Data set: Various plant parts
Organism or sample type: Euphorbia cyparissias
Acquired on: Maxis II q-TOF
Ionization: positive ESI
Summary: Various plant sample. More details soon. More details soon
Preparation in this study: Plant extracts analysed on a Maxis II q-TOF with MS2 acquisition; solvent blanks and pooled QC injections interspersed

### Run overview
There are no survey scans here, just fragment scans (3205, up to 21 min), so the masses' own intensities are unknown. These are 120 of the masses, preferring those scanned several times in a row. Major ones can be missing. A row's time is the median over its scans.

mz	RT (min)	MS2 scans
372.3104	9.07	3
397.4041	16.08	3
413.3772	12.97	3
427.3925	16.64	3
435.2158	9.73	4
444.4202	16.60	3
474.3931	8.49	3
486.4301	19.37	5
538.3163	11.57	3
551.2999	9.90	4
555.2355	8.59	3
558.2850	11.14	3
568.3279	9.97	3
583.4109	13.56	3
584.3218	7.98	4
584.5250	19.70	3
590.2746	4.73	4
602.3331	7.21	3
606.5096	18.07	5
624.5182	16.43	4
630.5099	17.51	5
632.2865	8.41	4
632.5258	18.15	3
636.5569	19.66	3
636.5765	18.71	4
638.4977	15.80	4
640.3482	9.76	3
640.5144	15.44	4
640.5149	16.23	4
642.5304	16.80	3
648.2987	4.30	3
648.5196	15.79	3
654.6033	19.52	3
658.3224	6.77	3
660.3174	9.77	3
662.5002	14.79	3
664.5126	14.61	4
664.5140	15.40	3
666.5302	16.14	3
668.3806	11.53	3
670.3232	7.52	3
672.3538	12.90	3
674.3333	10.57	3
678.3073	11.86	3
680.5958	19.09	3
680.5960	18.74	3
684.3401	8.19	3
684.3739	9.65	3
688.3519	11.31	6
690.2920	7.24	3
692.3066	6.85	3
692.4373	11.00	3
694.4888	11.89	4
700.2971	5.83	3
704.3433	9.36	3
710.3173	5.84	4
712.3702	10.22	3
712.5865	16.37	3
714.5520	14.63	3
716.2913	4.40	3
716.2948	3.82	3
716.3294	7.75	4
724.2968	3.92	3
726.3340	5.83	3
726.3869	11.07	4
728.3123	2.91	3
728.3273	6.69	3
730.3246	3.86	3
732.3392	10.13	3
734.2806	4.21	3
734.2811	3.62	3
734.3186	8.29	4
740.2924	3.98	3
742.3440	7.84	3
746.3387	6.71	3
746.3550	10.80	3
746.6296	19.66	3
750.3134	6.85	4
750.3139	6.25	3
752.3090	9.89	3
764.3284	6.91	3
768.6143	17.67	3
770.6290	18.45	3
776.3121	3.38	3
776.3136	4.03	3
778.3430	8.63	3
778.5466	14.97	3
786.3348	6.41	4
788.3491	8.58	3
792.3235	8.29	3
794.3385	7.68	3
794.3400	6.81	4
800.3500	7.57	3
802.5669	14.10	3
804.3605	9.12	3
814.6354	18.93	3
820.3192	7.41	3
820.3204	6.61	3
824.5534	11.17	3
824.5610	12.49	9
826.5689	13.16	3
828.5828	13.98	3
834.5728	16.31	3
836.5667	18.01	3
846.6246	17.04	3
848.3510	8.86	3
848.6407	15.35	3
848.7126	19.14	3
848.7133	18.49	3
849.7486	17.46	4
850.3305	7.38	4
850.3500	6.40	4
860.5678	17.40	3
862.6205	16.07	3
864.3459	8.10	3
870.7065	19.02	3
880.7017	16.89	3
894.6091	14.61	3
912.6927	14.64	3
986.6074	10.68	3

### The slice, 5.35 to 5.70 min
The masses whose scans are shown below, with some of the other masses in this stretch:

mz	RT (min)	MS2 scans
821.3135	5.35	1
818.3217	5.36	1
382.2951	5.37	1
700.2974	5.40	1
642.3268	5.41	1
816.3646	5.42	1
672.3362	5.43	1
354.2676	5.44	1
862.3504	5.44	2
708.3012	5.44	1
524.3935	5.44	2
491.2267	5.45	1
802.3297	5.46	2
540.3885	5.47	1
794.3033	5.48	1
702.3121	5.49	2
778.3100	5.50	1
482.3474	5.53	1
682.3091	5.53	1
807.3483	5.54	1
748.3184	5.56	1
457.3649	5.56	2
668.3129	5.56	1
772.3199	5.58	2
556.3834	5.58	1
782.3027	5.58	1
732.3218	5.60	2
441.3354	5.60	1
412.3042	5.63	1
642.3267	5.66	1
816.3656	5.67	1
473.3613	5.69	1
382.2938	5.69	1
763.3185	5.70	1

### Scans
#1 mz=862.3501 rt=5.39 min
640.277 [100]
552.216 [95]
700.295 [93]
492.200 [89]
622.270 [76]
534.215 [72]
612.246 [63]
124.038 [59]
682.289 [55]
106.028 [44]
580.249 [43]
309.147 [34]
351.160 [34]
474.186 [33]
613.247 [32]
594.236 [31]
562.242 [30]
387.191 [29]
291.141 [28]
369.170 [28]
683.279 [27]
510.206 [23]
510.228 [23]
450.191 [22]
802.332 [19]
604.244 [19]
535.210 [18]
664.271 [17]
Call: Mass differences fit C2H4O2 to 802.332, C6H10O5 to 700.295, C6H12O6 to 682.289.

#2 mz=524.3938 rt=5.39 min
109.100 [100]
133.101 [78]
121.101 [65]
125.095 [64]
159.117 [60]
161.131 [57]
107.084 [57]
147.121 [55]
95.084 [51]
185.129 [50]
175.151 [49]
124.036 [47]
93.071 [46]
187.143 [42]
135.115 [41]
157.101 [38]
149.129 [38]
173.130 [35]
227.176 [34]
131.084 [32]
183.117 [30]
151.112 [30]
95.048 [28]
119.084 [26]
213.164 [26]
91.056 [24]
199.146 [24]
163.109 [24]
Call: Ion C30H54NO6+, likely [M+NH4]+ of C30H50O6; structure open.
Assigned peaks:
  93.071: C7H9+
  95.048: C6H7O+
  95.084: C7H11+
  109.100: C8H13+
  121.101: C9H13+
  125.095: C8H13O+
  131.084: C10H11+
  133.101: C10H13+
  151.112: C10H15O+
  157.101: C12H13+
  159.117: C12H15+
  183.117: C14H15+
  213.164: C16H21+

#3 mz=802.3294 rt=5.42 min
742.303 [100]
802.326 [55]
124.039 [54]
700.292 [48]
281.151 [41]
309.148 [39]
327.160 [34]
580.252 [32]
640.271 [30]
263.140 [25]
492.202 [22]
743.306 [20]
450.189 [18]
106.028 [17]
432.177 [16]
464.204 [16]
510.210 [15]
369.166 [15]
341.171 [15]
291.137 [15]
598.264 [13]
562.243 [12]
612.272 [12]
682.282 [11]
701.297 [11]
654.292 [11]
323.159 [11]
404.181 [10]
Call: Ion C40H52NO16+, likely [M+H]+ of C40H51NO16; structure open.
Assigned peaks:
  106.028: C6H4NO+
  124.039: C6H6NO2+
  291.137: C20H19O2+
  309.148: C20H21O3+
  327.160: C20H23O4+
  369.166: C29H21+
  404.181: C22H28O7+•
  450.189: C26H28NO6+
  492.202: C28H30NO7+
  510.210: C28H32NO8+
  562.243: C32H36NO8+
  580.252: C32H38NO9+
  598.264: C32H40NO10+
  612.272: C37H40O8+•
  682.282: C36H44NO12+
  700.292: C36H46NO13+
  742.303: C38H48NO14+ (C2H4O2 lost)
  802.326: C40H52NO16+ (precursor)

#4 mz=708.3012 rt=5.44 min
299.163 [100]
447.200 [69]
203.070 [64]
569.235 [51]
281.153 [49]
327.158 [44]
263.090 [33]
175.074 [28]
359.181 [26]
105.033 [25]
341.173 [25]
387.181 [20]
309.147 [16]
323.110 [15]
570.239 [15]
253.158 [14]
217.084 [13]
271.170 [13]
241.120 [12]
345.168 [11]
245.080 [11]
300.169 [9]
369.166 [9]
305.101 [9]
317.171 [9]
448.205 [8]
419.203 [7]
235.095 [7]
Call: Ion C38H46NO12+, likely [M+NH4]+ of C38H42O12; structure open.
Assigned peaks:
  105.033: C7H5O+
  175.074: C11H11O2+
  203.070: C12H11O3+
  235.095: C13H15O4+
  245.080: C14H13O4+
  253.158: C18H21O+
  263.090: C14H15O5+
  271.170: C18H23O2+
  281.153: C19H21O2+
  299.163: C19H23O3+
  305.101: C16H17O6+
  309.147: C20H21O3+
  323.110: C16H19O7+
  327.158: C20H23O4+
  341.173: C21H25O4+
  345.168: C20H25O5+
  359.181: C28H23+
  369.166: C29H21+
  387.181: C22H27O6+
  419.203: C30H27O2+
  447.200: C24H31O8+
  569.235: C31H37O10+

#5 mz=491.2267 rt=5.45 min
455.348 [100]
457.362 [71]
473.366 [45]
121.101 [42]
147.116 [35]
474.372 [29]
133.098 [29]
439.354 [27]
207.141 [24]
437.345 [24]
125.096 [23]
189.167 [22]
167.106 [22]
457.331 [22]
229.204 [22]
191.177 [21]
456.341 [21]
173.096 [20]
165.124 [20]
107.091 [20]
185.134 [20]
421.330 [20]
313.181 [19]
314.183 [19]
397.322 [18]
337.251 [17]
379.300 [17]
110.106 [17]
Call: Ion formula probably C26H35O9+. Possibly formed in the source. Much of the strong signal is not assigned to this ion.

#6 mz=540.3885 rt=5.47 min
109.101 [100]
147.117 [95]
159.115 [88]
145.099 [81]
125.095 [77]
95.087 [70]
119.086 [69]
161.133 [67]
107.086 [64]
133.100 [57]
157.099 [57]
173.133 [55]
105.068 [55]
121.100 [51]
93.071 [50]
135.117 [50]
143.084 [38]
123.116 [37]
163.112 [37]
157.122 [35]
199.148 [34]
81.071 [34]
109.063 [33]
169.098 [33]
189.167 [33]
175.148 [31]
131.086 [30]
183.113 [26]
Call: Ion C30H54NO7+, likely [M+NH4]+ of C30H50O7; structure open.
Assigned peaks:
  107.086: C8H11+
  109.101: C8H13+
  119.086: C9H11+
  123.116: C9H15+
  125.095: C8H13O+
  131.086: C10H11+
  133.100: C10H13+
  135.117: C10H15+
  147.117: C11H15+
  157.122: C9H17O2+
  161.133: C12H17+
  163.112: C11H15O+
  173.133: C13H17+
  175.148: C13H19+
  199.148: C15H19+

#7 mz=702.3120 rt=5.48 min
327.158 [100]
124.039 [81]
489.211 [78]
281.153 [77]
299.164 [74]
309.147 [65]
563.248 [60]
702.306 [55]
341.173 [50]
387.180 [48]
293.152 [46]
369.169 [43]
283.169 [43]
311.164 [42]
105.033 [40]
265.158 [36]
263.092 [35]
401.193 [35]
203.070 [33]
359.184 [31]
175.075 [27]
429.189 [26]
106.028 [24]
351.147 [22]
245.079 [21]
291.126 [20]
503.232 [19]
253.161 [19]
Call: The ion is C36H48NO13+.
Assigned peaks:
  105.033: C7H5O+
  175.075: C11H11O2+
  203.070: C12H11O3+
  245.079: C14H13O4+
  263.092: C14H15O5+
  265.158: C19H21O+
  281.153: C19H21O2+
  283.169: C19H23O2+
  291.126: C19H17NO2+•
  293.152: C20H21O2+
  299.164: C19H23O3+
  309.147: C20H21O3+
  311.164: C20H23O3+
  327.158: C20H23O4+
  341.173: C21H25O4+
  351.147: C21H21NO4+•
  359.184: C21H27O5+
  369.169: C22H25O5+
  387.180: C22H27O6+
  401.193: C23H29O6+
  429.189: C24H29O7+
  489.211: C26H33O9+
  503.232: C30H33NO6+•
  563.248: C29H39O11+
  702.306: C36H48NO13+ (precursor)

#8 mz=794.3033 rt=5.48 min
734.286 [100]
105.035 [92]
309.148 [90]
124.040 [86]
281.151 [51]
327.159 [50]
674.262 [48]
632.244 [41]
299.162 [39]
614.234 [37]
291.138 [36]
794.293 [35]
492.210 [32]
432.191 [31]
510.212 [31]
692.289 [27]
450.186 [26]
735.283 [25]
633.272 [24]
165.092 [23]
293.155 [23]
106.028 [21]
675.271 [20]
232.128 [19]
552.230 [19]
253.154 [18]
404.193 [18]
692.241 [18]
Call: Ion formula probably C41H48NO15+.
Ranked candidates for C41H47NO15 [M+H]+:
  Kansuinin d, C=C1C(OC(C)=O)C(OC(=O)c2ccccc2)C(OC(=O)c2cccnc2)C(C)(C)C2OC(O)(C(C)C2=O)C2(OC(C)=O)CC(C)C(OC(C)=O)C2C1OC(C)=O, p=20%
  C=C1C(OC(C)=O)C(OC(=O)c2ccccc2)C(OOC(=O)c2cccnc2)C(C)(C)C2OC2C(C)C(=O)C2(OC(C)=O)CC(C)C(OC(C)=O)C2C1OC(C)=O, p=6%
  something else, p=74%
Assigned peaks:
  105.035: C7H5O+
  106.028: C6H4NO+
  124.040: C6H6NO2+
  165.092: C10H13O2+
  291.138: C20H19O2+
  293.155: C20H21O2+
  299.162: C19H23O3+
  309.148: C20H21O3+
  327.159: C20H23O4+
  404.193: C18H30NO9+
  432.191: C27H28O5+•
  492.210: C21H34NO12+
  510.212: C28H32NO8+
  552.230: C23H38NO14+
  674.262: C37H40NO11+
  675.271: C37H41NO11+•
  692.241: C37H40O13+•
  734.286: C39H44NO13+ (C2H4O2 lost)
  735.283: C39H45NO13+•
  794.293: C41H48NO15+ (precursor)

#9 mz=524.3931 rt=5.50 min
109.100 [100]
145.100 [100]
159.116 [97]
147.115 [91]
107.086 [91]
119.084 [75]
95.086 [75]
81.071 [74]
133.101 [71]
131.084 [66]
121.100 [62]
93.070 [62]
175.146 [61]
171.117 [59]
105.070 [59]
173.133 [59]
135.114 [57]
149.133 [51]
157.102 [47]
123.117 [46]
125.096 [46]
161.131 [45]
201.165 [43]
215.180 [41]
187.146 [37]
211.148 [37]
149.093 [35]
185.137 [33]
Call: Ion C30H54NO6+, likely [M+NH4]+ of C30H50O6; structure open.
Assigned peaks:
  81.071: C6H9+
  93.070: C7H9+
  95.086: C7H11+
  105.070: C8H9+
  107.086: C8H11+
  109.100: C8H13+
  119.084: C9H11+
  121.100: C9H13+
  123.117: C9H15+
  125.096: C8H13O+
  133.101: C10H13+
  149.133: C11H17+
  157.102: C12H13+
  159.116: C12H15+
  161.131: C12H17+
  171.117: C13H15+
  173.133: C13H17+
  201.165: C15H21+
  211.148: C16H19+
  215.180: C16H23+

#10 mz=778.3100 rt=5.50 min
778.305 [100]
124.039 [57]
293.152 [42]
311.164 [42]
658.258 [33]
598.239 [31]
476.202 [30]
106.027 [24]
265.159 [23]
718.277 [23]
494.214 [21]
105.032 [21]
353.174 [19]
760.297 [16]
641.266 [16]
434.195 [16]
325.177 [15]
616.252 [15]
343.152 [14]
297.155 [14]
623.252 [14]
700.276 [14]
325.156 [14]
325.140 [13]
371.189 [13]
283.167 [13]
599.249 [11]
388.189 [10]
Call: Mass differences fit H2O to 760.297.

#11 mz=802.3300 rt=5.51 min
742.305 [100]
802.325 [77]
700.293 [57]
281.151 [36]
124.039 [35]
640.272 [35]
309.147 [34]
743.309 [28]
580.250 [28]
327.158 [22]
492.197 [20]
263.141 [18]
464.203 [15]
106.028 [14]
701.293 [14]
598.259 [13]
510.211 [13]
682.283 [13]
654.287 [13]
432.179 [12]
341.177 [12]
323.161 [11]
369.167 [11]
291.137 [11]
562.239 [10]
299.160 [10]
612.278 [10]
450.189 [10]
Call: Ion C40H52NO16+, likely [M+H]+ of C40H51NO16; structure open.
Assigned peaks:
  106.028: C6H4NO+
  124.039: C6H6NO2+
  291.137: C20H19O2+
  309.147: C20H21O3+
  327.158: C20H23O4+
  341.177: C21H25O4+
  369.167: C22H25O5+
  432.179: C26H26NO5+
  450.189: C26H28NO6+
  464.203: C24H32O9+•
  492.197: C25H32O10+•
  510.211: C28H32NO8+
  598.259: C29H42O13+•
  612.278: C33H42NO10+
  682.283: C36H44NO12+
  700.293: C36H46NO13+
  701.293: C32H47NO16+•
  742.305: C38H48NO14+ (C2H4O2 lost)
  802.325: C40H52NO16+ (precursor)

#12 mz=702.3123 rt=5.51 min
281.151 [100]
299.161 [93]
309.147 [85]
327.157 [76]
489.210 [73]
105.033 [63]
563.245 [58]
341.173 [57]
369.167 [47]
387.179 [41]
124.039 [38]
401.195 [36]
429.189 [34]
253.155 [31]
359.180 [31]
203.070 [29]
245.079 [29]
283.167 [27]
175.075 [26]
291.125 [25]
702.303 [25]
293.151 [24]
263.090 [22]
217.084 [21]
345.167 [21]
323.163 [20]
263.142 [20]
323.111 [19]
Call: The ion is C36H48NO13+.
Assigned peaks:
  105.033: C7H5O+
  175.075: C11H11O2+
  203.070: C12H11O3+
  217.084: C13H13O3+
  245.079: C14H13O4+
  263.090: C14H15O5+
  263.142: C19H19O+
  283.167: C19H23O2+
  291.125: C16H19O5+
  309.147: C20H21O3+
  323.111: C16H19O7+
  323.163: C21H23O3+
  327.157: C20H23O4+
  341.173: C21H25O4+
  359.180: C28H23+
  369.167: C22H25O5+
  387.179: C22H27O6+
  401.195: C23H29O6+
  429.189: C24H29O7+
  489.210: C26H33O9+
  563.245: C29H39O11+

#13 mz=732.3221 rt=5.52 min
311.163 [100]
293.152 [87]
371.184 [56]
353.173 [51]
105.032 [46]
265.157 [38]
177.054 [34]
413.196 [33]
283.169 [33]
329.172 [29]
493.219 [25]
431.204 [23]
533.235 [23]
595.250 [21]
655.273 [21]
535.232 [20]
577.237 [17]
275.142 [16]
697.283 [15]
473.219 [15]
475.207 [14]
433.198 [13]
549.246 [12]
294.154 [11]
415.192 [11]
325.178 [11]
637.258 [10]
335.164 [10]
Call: Ion C37H50NO14+, likely [M+NH4]+ of C37H46O14; structure open.
Assigned peaks:
  105.032: C7H5O+
  177.054: C10H9O3+
  265.157: C19H21O+
  275.142: C20H19O+
  283.169: C19H23O2+
  293.152: C20H21O2+
  311.163: C20H23O3+
  325.178: C21H25O3+
  335.164: C22H23O3+
  353.173: C22H25O4+
  371.184: C22H27O5+
  413.196: C24H29O6+
  415.192: C27H27O4+
  431.204: C24H31O7+
  433.198: C27H29O5+
  473.219: C26H33O8+
  475.207: C21H33NO11+•
  493.219: C29H33O7+
  533.235: C28H37O10+
  535.232: C31H35O8+
  549.246: C32H37O8+
  577.237: C25H39NO14+•
  595.250: C33H39O10+
  655.273: C35H43O12+ (C2H7NO2 lost)
  697.283: C37H45O13+ (H2O + NH3 lost)

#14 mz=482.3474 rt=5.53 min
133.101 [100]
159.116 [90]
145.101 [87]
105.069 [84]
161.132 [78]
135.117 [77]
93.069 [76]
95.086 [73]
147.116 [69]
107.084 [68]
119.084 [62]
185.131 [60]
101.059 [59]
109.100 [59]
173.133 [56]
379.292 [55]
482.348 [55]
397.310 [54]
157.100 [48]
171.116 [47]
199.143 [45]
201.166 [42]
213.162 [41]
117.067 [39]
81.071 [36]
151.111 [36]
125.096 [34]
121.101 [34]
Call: The ion is C27H48NO6+.
Assigned peaks:
  81.071: C6H9+
  93.069: C7H9+
  95.086: C7H11+
  101.059: C5H9O2+
  105.069: C8H9+
  107.084: C8H11+
  109.100: C8H13+
  121.101: C9H13+
  125.096: C8H13O+
  133.101: C10H13+
  135.117: C10H15+
  145.101: C11H13+
  147.116: C11H15+
  151.111: C10H15O+
  157.100: C12H13+
  159.116: C12H15+
  161.132: C12H17+
  171.116: C13H15+
  173.133: C13H17+
  213.162: C16H21+
  482.348: C27H48NO6+ (precursor)

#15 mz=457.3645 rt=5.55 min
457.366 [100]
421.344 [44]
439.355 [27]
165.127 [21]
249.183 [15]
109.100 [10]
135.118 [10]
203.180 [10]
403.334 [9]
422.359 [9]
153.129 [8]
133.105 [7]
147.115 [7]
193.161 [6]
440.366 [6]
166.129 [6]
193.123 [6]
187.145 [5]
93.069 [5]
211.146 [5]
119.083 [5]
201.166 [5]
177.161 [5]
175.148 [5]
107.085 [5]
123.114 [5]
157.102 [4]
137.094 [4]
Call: Ion C30H49O3+, likely [M+H]+ of C30H48O3; structure open.
Assigned peaks:
  107.085: C8H11+
  109.100: C8H13+
  135.118: C10H15+
  157.102: C12H13+
  165.127: C11H17O+
  175.148: C13H19+
  193.123: C12H17O2+
  203.180: C15H23+
  403.334: C30H43+ (3 H2O lost)
  421.344: C30H45O+ (2 H2O lost)
  439.355: C30H47O2+ (H2O lost)
  440.366: C30H48O2+•
  457.366: C30H49O3+ (precursor)

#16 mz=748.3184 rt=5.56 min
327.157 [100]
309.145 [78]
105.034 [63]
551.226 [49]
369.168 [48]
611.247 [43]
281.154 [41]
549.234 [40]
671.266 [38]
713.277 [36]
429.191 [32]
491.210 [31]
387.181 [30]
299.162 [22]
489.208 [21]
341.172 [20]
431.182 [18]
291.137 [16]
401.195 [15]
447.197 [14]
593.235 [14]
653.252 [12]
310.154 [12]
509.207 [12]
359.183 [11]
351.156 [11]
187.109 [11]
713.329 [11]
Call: Ion C37H50NO15+, likely [M+NH4]+ of C37H46O15; structure open.
Assigned peaks:
  105.034: C7H5O+
  281.154: C19H21O2+
  291.137: C20H19O2+
  299.162: C19H23O3+
  327.157: C20H23O4+
  351.156: C22H23O4+
  359.183: C21H27O5+
  369.168: C22H25O5+
  387.181: C22H27O6+
  401.195: C23H29O6+
  429.191: C24H29O7+
  431.182: C27H27O5+
  489.208: C26H33O9+
  491.210: C22H35O12+
  549.234: C28H37O11+
  551.226: C31H35O9+
  593.235: C25H39NO15+•
  611.247: C33H39O11+
  671.266: C35H43O13+ (C2H7NO2 lost)
  713.277: C37H45O14+ (H2O + NH3 lost)

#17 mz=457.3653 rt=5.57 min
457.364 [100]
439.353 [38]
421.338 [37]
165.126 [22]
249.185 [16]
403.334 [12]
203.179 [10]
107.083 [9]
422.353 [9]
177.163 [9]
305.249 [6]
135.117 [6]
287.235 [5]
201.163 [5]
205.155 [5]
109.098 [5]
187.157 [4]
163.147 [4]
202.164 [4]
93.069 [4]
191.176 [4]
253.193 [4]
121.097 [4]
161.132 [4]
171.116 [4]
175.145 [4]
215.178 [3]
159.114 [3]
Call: Ion formula probably C30H49O3+.
Assigned peaks:
  93.069: C7H9+
  135.117: C10H15+
  161.132: C12H17+
  163.147: C12H19+
  165.126: C11H17O+
  171.116: C13H15+
  177.163: C13H21+
  201.163: C15H21+
  203.179: C15H23+
  215.178: C16H23+
  249.185: C16H25O2+
  253.193: C19H25+
  287.235: C20H31O+
  305.249: C20H33O2+
  403.334: C30H43+ (3 H2O lost)
  422.353: C30H46O+•
  457.364: C30H49O3+ (precursor)

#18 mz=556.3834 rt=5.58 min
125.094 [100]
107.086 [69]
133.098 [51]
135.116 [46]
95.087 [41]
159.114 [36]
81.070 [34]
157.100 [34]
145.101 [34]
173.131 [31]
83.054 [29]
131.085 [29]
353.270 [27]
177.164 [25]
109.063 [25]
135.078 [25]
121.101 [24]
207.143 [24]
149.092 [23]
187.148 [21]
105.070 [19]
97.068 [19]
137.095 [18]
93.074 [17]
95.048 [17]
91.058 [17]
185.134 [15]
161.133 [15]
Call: Ion C30H54NO8+, likely [M+NH4]+ of C30H50O8; structure open.

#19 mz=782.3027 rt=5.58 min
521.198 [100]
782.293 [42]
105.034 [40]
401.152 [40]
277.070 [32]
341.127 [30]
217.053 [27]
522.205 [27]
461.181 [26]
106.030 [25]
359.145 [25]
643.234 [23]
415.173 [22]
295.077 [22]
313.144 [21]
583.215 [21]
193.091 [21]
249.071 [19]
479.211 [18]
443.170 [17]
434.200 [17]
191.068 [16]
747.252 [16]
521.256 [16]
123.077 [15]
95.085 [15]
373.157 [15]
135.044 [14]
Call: Ion formula probably C40H48NO15+. This scan alone may not settle the call.
Assigned peaks:
  95.085: C7H11+
  105.034: C7H5O+
  135.044: C8H7O2+
  277.070: C14H13O6+
  295.077: C21H11O2+
  313.144: C19H21O4+
  341.127: C19H19NO5+•
  359.145: C27H19O+
  373.157: C28H21O+
  401.152: C29H21O2+
  415.173: C23H27O7+
  443.170: C24H27O8+
  461.181: C24H29O9+
  479.211: C21H35O12+
  521.198: C26H33O11+
  522.205: C33H30O6+•
  583.215: C31H35O11+
  643.234: C33H39O13+
  782.293: C40H48NO15+ (precursor)

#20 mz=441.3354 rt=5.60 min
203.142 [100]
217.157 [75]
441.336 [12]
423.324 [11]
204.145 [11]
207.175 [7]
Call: Ion C29H45O3+, likely [M+H]+ of C29H44O3; structure open. Likely class: Prenol lipids.
Ranked candidates for C29H44O3 [M+H]+:
  CC1(C)CCC2=C(C1)C1=CCC3C4(C)CCC(O)C(C)(CO)C4CCC3(C)C1(C)CC2=O (in silico), p=11%
  CC1(C)CCC2=C(C1)C1(C)CCC3C(C)(CCC4C(C)(C)C(O)C(O)CC34C)C1=CC2=O, p=4%
  something else, p=85%
Assigned peaks:
  203.142: C14H19O+
  207.175: C14H23O+
  217.157: C15H21O+
  423.324: C29H43O2+ (H2O lost)
  441.336: C29H45O3+ (precursor)

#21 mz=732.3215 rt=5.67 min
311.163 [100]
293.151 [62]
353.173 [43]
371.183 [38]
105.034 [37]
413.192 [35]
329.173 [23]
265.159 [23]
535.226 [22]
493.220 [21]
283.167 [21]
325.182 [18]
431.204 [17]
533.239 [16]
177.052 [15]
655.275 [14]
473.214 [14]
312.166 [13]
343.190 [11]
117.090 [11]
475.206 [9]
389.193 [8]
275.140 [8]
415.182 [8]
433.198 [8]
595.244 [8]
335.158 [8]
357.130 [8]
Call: The ion is C37H50NO14+.
Assigned peaks:
  105.034: C7H5O+
  117.090: C6H13O2+
  265.159: C19H21O+
  283.167: C19H23O2+
  311.163: C20H23O3+
  325.182: C21H25O3+
  329.173: C20H25O4+
  343.190: C21H27O4+
  353.173: C22H25O4+
  357.130: C20H21O6+
  371.183: C22H27O5+
  389.193: C22H29O6+
  415.182: C16H31O12+
  431.204: C24H31O7+
  433.198: C27H29O5+
  473.214: C26H33O8+
  493.220: C29H33O7+
  533.239: C28H37O10+
  535.226: C23H37NO13+•
  655.275: C35H43O12+ (C2H7NO2 lost)

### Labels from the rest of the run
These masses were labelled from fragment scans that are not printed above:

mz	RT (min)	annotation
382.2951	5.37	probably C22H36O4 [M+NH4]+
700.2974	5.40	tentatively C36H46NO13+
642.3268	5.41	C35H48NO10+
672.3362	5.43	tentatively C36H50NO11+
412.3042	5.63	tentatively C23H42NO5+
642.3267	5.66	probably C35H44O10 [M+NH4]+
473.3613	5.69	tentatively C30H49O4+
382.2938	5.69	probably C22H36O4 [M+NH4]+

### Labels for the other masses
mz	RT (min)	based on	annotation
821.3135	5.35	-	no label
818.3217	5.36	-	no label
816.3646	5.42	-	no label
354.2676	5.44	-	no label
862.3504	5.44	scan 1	no label
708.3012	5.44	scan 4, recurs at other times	probably C38H42O12 [M+NH4]+ (perhaps background, or a peak's tail)
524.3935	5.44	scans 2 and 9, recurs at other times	probably C30H50O6 [M+NH4]+ (perhaps background, or a peak's tail)
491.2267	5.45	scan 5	tentatively C26H35O9+ (the spectrum may be mixed)
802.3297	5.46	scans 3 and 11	probably C40H51NO16 [M+H]+
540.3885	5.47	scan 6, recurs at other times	probably C30H50O7 [M+NH4]+ (perhaps background, or a peak's tail)
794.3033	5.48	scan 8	tentatively C41H48NO15+
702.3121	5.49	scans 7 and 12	C36H48NO13+
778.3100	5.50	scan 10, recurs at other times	no label (perhaps background, or a peak's tail)
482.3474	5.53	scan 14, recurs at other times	C27H48NO6+ (perhaps background, or a peak's tail)
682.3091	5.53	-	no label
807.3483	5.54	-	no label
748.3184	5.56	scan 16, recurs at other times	probably C37H46O15 [M+NH4]+ (perhaps background, or a peak's tail)
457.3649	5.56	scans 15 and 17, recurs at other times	probably C30H48O3 [M+H]+ (perhaps background, or a peak's tail)
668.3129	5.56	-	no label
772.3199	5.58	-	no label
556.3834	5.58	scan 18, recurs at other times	probably C30H50O8 [M+NH4]+ (perhaps background, or a peak's tail)
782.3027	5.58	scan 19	tentatively C40H48NO15+
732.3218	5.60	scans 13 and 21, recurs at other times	probably C37H46O14 [M+NH4]+ (perhaps background, or a peak's tail)
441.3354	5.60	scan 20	probably C29H44O3 [M+H]+
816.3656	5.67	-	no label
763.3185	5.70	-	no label